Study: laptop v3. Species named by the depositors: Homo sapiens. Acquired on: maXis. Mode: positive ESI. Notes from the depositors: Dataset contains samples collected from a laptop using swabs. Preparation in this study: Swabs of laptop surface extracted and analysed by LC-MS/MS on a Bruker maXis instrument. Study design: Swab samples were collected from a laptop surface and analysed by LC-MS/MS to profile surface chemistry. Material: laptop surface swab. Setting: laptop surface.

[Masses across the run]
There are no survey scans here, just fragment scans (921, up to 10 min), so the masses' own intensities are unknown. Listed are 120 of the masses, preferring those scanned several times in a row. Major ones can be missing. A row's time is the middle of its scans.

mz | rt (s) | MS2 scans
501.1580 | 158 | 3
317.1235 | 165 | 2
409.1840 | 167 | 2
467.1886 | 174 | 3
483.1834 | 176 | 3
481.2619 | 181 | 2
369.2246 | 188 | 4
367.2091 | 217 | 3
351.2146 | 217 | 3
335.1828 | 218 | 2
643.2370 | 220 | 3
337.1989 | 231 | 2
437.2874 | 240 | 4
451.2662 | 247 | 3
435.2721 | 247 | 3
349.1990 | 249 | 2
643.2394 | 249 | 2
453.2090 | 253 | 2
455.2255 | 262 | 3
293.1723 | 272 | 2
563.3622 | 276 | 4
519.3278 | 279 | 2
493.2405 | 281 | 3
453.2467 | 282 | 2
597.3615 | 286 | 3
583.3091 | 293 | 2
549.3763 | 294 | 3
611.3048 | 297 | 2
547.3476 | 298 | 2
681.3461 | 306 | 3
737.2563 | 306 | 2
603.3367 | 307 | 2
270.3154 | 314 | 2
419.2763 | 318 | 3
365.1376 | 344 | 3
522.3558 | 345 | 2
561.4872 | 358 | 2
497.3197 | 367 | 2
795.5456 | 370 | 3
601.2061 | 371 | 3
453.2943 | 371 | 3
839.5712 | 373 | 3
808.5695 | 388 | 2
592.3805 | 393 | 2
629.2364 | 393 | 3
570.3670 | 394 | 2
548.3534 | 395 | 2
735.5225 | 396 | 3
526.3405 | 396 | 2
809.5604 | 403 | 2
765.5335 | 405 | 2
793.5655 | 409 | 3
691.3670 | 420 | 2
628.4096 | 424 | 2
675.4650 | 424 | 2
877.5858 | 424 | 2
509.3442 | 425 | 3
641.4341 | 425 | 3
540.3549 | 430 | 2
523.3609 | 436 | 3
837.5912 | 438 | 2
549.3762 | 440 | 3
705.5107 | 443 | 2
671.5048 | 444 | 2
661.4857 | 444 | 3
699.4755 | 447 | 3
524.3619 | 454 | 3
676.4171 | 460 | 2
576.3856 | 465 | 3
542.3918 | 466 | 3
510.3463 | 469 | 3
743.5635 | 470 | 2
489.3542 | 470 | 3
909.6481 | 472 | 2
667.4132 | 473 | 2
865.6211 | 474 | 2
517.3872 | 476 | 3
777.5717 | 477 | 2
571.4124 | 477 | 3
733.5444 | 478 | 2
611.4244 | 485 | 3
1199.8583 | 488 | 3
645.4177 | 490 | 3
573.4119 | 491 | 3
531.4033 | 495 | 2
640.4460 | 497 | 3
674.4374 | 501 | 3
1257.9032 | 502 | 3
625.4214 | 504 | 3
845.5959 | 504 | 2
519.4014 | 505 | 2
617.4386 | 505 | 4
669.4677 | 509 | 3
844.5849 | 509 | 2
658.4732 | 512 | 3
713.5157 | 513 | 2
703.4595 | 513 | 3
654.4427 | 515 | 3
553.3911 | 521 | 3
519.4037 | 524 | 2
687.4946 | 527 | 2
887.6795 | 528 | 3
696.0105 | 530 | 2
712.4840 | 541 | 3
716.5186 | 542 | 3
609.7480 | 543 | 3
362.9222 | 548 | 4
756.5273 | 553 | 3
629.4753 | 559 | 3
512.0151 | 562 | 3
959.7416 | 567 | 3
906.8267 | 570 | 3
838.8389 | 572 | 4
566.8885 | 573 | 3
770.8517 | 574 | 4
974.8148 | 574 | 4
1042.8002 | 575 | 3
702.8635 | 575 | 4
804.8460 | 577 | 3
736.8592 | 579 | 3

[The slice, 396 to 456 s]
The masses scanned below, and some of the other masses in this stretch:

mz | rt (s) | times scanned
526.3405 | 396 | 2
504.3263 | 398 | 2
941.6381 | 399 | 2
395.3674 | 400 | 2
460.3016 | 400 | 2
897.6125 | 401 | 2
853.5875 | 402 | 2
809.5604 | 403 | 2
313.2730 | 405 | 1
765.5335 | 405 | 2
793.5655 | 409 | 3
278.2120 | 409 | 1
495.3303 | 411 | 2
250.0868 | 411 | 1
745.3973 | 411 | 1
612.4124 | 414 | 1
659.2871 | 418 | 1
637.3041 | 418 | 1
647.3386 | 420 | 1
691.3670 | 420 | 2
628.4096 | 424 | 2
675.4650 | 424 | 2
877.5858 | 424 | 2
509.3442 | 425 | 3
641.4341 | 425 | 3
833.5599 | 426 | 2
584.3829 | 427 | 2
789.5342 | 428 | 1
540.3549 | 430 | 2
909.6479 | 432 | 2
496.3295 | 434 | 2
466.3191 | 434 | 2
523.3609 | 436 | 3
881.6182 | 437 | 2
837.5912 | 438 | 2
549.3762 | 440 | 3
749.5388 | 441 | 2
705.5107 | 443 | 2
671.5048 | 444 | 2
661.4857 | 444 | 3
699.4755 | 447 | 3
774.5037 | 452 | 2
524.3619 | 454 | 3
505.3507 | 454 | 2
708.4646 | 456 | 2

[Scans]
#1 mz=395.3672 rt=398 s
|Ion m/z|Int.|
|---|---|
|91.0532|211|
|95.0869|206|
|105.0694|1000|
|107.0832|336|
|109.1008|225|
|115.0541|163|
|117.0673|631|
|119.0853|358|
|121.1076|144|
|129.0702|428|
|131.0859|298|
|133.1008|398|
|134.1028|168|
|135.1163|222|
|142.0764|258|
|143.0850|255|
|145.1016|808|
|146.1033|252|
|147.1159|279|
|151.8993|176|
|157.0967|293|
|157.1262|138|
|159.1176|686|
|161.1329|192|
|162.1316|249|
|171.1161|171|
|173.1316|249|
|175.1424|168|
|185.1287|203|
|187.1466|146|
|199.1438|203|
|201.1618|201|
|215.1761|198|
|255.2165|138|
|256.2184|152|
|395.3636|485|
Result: C29H47+; most likely C29H50O2 as [M+H-2H2O]+. No structure assigned. Class: Steroids and steroid derivatives.
Assigned peaks:
395.3636: precursor
256.2184: C19H28+•
173.1316: C13H17+
171.1161: C13H15+
161.1329: C12H17+
159.1176: C12H15+
147.1159: C11H15+
145.1016: C11H13+
143.0850: C11H11+
135.1163: C10H15+
133.1008: C10H13+
131.0859: C10H11+
129.0702: C10H9+
119.0853: C9H11+
115.0541: C9H7+
109.1008: C8H13+
105.0694: C8H9+
91.0532: C7H7+

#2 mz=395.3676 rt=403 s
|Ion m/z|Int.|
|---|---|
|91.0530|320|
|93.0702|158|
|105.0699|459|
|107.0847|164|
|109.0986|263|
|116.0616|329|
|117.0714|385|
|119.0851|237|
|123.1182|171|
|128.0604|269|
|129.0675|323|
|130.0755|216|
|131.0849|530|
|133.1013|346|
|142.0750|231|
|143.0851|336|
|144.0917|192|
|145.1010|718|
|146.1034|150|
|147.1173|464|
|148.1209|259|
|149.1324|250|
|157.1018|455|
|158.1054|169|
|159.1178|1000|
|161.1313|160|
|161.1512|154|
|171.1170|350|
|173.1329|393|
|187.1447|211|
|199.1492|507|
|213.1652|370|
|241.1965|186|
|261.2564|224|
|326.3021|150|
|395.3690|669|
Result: Best ion formula, uncertain: C29H47+. Class: Steroids and steroid derivatives.
Assigned peaks:
395.3690: precursor
261.2564: C19H33+ (C10H14 lost)
241.1965: C18H25+ (C11H22 lost)
199.1492: C15H19+ (C14H28 lost)
173.1329: C13H17+
171.1170: C13H15+
159.1178: C12H15+
157.1018: C12H13+
149.1324: C11H17+
147.1173: C11H15+
145.1010: C11H13+
143.0851: C11H11+
133.1013: C10H13+
131.0849: C10H11+
119.0851: C9H11+
116.0616: C9H8+•
107.0847: C8H11+
105.0699: C8H9+
93.0702: C7H9+

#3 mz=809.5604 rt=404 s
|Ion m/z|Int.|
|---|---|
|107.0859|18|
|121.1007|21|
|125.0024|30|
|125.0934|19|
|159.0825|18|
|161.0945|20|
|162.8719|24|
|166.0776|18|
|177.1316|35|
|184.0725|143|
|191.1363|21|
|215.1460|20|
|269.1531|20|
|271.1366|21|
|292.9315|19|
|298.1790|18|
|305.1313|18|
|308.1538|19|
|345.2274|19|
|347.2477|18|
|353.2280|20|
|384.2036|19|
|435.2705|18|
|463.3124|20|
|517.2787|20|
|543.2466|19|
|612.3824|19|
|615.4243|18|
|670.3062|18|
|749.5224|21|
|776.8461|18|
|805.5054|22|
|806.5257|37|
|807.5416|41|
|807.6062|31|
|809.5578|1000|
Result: Small ions: 121.1007 C9H13+, 107.0859 C8H11+.

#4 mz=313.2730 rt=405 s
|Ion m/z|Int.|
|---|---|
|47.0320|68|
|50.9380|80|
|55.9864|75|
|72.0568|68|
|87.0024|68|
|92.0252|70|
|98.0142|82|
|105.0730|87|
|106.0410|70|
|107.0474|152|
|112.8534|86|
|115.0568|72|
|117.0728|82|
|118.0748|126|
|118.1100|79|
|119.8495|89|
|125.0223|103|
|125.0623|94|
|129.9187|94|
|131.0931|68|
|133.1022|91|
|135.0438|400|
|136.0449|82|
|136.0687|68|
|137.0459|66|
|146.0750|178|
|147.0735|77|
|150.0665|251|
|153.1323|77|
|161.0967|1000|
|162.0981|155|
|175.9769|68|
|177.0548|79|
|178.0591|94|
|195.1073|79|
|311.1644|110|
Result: Best ion formula, uncertain: C19H37O3+. A better scan would help confirm this.

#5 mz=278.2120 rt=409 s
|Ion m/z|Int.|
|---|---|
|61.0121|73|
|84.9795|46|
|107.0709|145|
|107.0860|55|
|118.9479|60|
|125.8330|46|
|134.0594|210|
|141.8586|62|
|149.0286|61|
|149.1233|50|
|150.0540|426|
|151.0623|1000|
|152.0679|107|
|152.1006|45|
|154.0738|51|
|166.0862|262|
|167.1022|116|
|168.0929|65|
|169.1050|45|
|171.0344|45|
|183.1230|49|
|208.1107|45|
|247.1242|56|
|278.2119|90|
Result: [M+H]+ of C17H27NO2, probably 2-Ethylhexyl 4-(dimethylamino)benzoate, CCCCC(CC)COC(=O)c1ccc(N(C)C)cc1. Class: Benzene and substituted derivatives. A better scan would help confirm this.
Assigned peaks:
278.2119: precursor
166.0862: C9H12NO2+ (piece *OC(=O)c1ccc(N(C)C)cc1)
151.0623: C8H9NO2+•
150.0540: C8H8NO2+ (C9H20 lost)
134.0594: C8H8NO+ (C9H20O lost)
107.0860: C8H11+ (C9H17NO2 lost)
Candidates for C17H27NO2 [M+H]+, with the chance of each:
2-Ethylhexyl 4-(dimethylamino)benzoate, CCCCC(CC)COC(=O)c1ccc(N(C)C)cc1 (0.89)
not listed (0.11)

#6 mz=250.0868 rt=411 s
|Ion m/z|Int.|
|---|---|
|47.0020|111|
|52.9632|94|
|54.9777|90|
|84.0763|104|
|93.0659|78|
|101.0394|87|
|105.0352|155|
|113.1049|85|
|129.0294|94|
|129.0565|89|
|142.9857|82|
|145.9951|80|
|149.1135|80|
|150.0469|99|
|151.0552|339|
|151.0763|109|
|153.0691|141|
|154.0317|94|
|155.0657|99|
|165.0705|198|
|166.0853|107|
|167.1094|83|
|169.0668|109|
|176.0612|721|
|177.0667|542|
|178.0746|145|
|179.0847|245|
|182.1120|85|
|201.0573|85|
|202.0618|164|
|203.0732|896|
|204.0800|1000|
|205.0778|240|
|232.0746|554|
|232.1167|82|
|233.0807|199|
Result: [M+H]+ of C16H11NO2, probably 2-Cyano-3,3-diphenylacrylic acid, N#CC(C(=O)O)=C(c1ccccc1)c1ccccc1. Class: Benzene and substituted derivatives.
Assigned peaks:
232.0746: C16H10NO+ (H2O lost)
204.0800: C15H10N+ (CH2O2 lost)
203.0732: C15H9N+•
179.0847: C14H11+ (C2HNO2 lost)
176.0612: C14H8+•
165.0705: C13H9+ (C3H3NO2 lost)
153.0691: C12H9+ (C4H3NO2 lost)
151.0552: C12H7+ (C4H5NO2 lost)
101.0394: C8H5+ (C8H7NO2 lost)
Candidates for C16H11NO2 [M+H]+, with the chance of each:
2-Cyano-3,3-diphenylacrylic acid, N#CC(C(=O)O)=C(c1ccccc1)c1ccccc1 (0.86)
not listed (0.14)

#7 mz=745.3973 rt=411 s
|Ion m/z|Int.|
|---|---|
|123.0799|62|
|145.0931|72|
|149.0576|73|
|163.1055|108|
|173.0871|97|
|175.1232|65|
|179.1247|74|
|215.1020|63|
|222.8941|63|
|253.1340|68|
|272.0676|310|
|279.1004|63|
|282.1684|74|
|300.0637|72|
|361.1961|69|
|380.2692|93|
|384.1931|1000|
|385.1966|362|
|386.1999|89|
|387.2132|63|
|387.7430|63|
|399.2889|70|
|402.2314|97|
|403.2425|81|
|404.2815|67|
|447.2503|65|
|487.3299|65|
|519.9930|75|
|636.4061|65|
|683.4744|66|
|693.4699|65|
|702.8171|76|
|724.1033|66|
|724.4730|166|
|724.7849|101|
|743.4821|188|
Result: Ion formula C48H54N2NaO4+; adduct and structure open. A better scan would help confirm this.
Assigned peaks:
403.2425: C31H31+
361.1961: C28H25+
272.0676: C16H11NNaO2+
253.1340: C16H17N2O+
215.1020: C9H15N2O4+
175.1232: C11H15N2+
149.0576: C7H10NaO2+
123.0799: C8H11O+

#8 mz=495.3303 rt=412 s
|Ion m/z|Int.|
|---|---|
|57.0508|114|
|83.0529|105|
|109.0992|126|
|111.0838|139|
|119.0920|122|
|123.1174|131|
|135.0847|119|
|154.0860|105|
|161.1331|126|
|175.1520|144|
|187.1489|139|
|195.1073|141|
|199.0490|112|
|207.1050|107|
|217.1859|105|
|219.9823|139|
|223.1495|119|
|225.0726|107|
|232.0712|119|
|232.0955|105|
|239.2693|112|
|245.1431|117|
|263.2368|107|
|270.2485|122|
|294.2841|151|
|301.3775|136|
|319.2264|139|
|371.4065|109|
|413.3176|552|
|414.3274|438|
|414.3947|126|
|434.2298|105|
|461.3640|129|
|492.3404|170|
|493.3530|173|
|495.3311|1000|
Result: Small ions: 161.1331 C12H17+, 123.1174 C9H15+.

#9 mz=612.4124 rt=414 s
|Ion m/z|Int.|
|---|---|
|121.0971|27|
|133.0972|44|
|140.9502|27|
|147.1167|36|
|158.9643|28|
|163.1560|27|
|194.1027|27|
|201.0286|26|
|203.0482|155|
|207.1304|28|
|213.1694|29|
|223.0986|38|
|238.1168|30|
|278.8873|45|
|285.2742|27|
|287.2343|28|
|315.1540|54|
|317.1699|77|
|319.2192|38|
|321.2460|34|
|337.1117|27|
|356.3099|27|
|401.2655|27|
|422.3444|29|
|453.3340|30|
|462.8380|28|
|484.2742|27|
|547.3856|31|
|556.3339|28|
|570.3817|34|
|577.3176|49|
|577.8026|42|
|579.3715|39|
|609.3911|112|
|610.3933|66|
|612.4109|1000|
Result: Small ions: 163.1560 C6H19N4O+, 147.1167 C11H15+, 121.0971 C4H13N2O2+.

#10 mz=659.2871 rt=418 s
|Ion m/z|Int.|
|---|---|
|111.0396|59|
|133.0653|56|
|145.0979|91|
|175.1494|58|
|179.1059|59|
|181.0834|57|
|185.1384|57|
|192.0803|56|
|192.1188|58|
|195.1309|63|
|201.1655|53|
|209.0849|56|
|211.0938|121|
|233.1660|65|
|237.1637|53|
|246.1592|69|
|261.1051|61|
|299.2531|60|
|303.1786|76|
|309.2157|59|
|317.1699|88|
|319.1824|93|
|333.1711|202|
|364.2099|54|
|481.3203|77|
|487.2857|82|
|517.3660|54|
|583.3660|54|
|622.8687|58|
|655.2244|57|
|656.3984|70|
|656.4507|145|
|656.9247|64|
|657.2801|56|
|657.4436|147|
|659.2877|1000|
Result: Best ion formula, uncertain: C33H50NaO8P2+. This ion alone may not settle the call.

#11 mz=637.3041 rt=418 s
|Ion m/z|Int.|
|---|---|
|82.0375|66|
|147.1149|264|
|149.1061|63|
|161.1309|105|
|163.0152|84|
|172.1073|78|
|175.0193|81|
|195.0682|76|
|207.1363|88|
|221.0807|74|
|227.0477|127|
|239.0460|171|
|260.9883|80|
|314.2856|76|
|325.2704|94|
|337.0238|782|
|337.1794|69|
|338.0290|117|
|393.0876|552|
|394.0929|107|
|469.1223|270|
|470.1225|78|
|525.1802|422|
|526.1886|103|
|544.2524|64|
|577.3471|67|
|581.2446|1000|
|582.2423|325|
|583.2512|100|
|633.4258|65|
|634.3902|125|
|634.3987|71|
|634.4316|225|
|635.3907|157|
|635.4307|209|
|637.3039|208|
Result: Best ion formula, uncertain: C33H51O8P2+.
Assigned peaks:
637.3039: precursor
581.2446: C29H43O8P2+ (C4H8 lost)
526.1886: C25H36O8P2+•
525.1802: C25H35O8P2+ (C8H16 lost)
393.0876: C15H23O8P2+
239.0460: C11H12O4P+
221.0807: C12H13O4+
163.0152: C5H8O4P+
Candidates for C33H50O8P2 [M+H]+, with the chance of each:
CC(C)(C)c1ccc(OP2(=O)OCC3(CO2)COP(=O)(Oc2ccc(C(C)(C)C)cc2C(C)(C)C)OC3)c(C(C)(C)C)c1 (0.47)
not listed (0.53)

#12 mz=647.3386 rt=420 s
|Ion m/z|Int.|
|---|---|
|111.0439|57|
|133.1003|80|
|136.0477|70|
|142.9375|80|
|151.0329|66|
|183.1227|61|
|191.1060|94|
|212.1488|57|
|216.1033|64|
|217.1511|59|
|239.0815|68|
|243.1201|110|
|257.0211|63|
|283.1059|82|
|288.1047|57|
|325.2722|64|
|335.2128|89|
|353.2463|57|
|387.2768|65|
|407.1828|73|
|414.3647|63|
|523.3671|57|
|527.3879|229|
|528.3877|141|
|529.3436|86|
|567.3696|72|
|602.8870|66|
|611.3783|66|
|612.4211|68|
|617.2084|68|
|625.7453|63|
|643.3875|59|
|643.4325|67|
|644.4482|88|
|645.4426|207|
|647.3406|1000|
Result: Mass differences fit HPO3 to 567.3696.

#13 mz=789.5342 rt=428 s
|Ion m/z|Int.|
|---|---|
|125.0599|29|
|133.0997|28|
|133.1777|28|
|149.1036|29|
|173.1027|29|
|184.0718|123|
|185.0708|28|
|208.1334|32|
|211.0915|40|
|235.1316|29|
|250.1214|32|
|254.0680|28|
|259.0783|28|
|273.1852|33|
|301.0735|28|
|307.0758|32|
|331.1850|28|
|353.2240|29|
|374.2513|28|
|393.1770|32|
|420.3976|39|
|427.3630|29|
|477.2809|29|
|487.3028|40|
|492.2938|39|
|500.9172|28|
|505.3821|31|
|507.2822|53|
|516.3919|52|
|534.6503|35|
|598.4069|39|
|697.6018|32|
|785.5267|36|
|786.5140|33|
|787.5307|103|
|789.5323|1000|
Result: Small ions: 173.1027 C6H13N4O2+, 125.0599 C7H9O2+.

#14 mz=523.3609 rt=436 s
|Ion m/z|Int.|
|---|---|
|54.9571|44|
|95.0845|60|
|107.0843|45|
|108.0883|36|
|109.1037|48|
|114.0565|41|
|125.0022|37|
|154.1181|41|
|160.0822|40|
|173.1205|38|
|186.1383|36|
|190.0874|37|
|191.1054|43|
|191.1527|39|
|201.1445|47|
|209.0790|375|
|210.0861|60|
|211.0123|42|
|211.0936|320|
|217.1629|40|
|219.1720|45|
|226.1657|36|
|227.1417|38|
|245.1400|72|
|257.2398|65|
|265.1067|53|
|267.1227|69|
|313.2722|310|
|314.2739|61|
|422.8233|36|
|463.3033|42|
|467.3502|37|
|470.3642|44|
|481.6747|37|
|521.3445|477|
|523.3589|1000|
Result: Ion formula C28H52NaO7+; adduct and structure open. Class: Glycerolipids.
Assigned peaks:
523.3589: precursor
463.3033: C25H44NaO6+ (C3H8O lost)
313.2722: C19H37O3+
267.1227: C14H19O5+
219.1720: C13H24NaO+
211.0936: C9H16NaO4+
209.0790: C9H14NaO4+
95.0845: C7H11+

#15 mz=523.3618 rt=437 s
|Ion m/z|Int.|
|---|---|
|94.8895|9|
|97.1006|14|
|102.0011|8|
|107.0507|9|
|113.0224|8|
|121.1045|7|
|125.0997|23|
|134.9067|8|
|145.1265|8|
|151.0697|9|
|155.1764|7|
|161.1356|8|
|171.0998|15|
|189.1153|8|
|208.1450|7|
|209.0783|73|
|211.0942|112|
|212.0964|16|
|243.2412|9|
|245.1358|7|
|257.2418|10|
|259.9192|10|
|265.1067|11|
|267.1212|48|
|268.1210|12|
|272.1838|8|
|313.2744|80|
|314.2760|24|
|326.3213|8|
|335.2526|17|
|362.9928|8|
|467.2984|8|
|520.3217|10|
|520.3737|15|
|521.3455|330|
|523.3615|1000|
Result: Ion formula C28H52NaO7+; adduct and structure open.

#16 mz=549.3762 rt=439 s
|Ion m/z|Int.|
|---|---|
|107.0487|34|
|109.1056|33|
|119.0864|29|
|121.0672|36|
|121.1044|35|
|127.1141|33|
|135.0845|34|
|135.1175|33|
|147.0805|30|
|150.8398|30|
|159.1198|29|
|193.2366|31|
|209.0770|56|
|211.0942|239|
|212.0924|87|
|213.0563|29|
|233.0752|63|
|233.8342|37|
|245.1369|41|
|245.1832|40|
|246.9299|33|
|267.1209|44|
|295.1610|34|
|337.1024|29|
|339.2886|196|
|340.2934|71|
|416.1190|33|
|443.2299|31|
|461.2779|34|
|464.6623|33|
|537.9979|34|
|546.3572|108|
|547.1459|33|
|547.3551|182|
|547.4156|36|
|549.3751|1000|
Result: Small ions: 135.1175 C10H15+, 119.0864 C9H11+.

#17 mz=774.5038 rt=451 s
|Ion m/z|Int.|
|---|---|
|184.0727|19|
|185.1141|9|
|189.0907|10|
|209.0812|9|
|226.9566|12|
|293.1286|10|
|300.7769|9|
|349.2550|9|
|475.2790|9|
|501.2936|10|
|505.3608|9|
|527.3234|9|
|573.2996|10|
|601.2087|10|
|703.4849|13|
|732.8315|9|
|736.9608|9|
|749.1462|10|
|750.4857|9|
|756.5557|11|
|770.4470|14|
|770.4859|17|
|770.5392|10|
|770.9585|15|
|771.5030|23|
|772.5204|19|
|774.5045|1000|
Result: phosphatidylcholine; PC 36:8; C44H72NO8P; [M+H]+. Only the total of carbons and double bonds is known.
Assigned peaks:
774.5045: precursor
573.2996: C32H46O7P+
475.2790: C24H44O7P+
293.1286: C16H22O3P+
209.0812: C11H13O4+
189.0907: C12H13O2+
184.0727: C5H15NO4P+

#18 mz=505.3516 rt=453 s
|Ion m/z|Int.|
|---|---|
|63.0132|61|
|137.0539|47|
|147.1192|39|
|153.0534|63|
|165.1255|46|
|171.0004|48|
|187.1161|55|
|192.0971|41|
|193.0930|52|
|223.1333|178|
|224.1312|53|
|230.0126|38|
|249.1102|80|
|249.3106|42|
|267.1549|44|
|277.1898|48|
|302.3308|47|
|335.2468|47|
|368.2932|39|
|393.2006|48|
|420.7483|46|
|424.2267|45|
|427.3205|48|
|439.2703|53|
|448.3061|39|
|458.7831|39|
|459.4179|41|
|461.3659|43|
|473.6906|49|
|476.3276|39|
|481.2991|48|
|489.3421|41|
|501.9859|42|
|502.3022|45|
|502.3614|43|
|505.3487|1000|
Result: Best ion formula, uncertain: C30H49O6+. A better scan would help confirm this.

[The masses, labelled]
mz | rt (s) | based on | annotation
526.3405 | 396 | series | probably an ethoxylated polymer, one of a series with steps of C2H4O
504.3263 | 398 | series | probably an ethoxylated polymer, one of a series with steps of C2H4O
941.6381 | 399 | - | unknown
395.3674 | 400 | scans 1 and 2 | probably C29H50O2 [M+H-2H2O]+
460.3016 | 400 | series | probably an ethoxylated polymer, one of a series with steps of C2H4O
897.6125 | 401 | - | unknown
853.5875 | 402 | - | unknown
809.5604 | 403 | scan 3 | unknown
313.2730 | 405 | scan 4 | tentatively C19H37O3+
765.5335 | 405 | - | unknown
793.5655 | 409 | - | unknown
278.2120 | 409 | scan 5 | likely 2-Ethylhexyl 4-(dimethylamino)benzoate, C17H27NO2 [M+H]+
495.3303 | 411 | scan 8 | unknown
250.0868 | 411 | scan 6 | likely 2-Cyano-3,3-diphenylacrylic acid, C16H11NO2 [M+H]+
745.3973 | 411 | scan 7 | probably C48H54N2NaO4+
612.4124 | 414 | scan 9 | unknown
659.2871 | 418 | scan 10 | tentatively C33H50NaO8P2+
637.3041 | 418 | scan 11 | tentatively C33H51O8P2+
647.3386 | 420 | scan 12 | unknown
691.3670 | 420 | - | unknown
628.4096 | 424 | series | probably an ethoxylated polymer, one of a series with steps of C2H4O
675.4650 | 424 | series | probably an ethoxylated polymer, one of a series with steps of C2H4O
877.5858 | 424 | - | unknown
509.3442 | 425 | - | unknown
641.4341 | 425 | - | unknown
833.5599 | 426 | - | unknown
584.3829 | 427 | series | probably an ethoxylated polymer, one of a series with steps of C2H4O
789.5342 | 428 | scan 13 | unknown
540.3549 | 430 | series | probably an ethoxylated polymer, one of a series with steps of C2H4O
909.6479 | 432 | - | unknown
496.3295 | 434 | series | probably an ethoxylated polymer, one of a series with steps of C2H4O
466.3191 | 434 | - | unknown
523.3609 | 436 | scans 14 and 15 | C28H52NaO7+
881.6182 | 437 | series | probably an ethoxylated polymer, one of a series with steps of C2H4O
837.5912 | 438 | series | probably an ethoxylated polymer, one of a series with steps of C2H4O
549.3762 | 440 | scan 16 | unknown
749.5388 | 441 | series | probably an ethoxylated polymer, one of a series with steps of C2H4O
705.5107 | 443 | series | probably an ethoxylated polymer, one of a series with steps of C2H4O
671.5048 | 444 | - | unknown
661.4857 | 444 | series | probably an ethoxylated polymer, one of a series with steps of C2H4O
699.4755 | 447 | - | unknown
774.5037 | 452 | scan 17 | PC 36:8, C44H72NO8P [M+H]+, though it lies in a PEG-type series
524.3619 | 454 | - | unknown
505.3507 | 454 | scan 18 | tentatively C30H49O6+
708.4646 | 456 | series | probably an ethoxylated polymer, one of a series with steps of C2H4O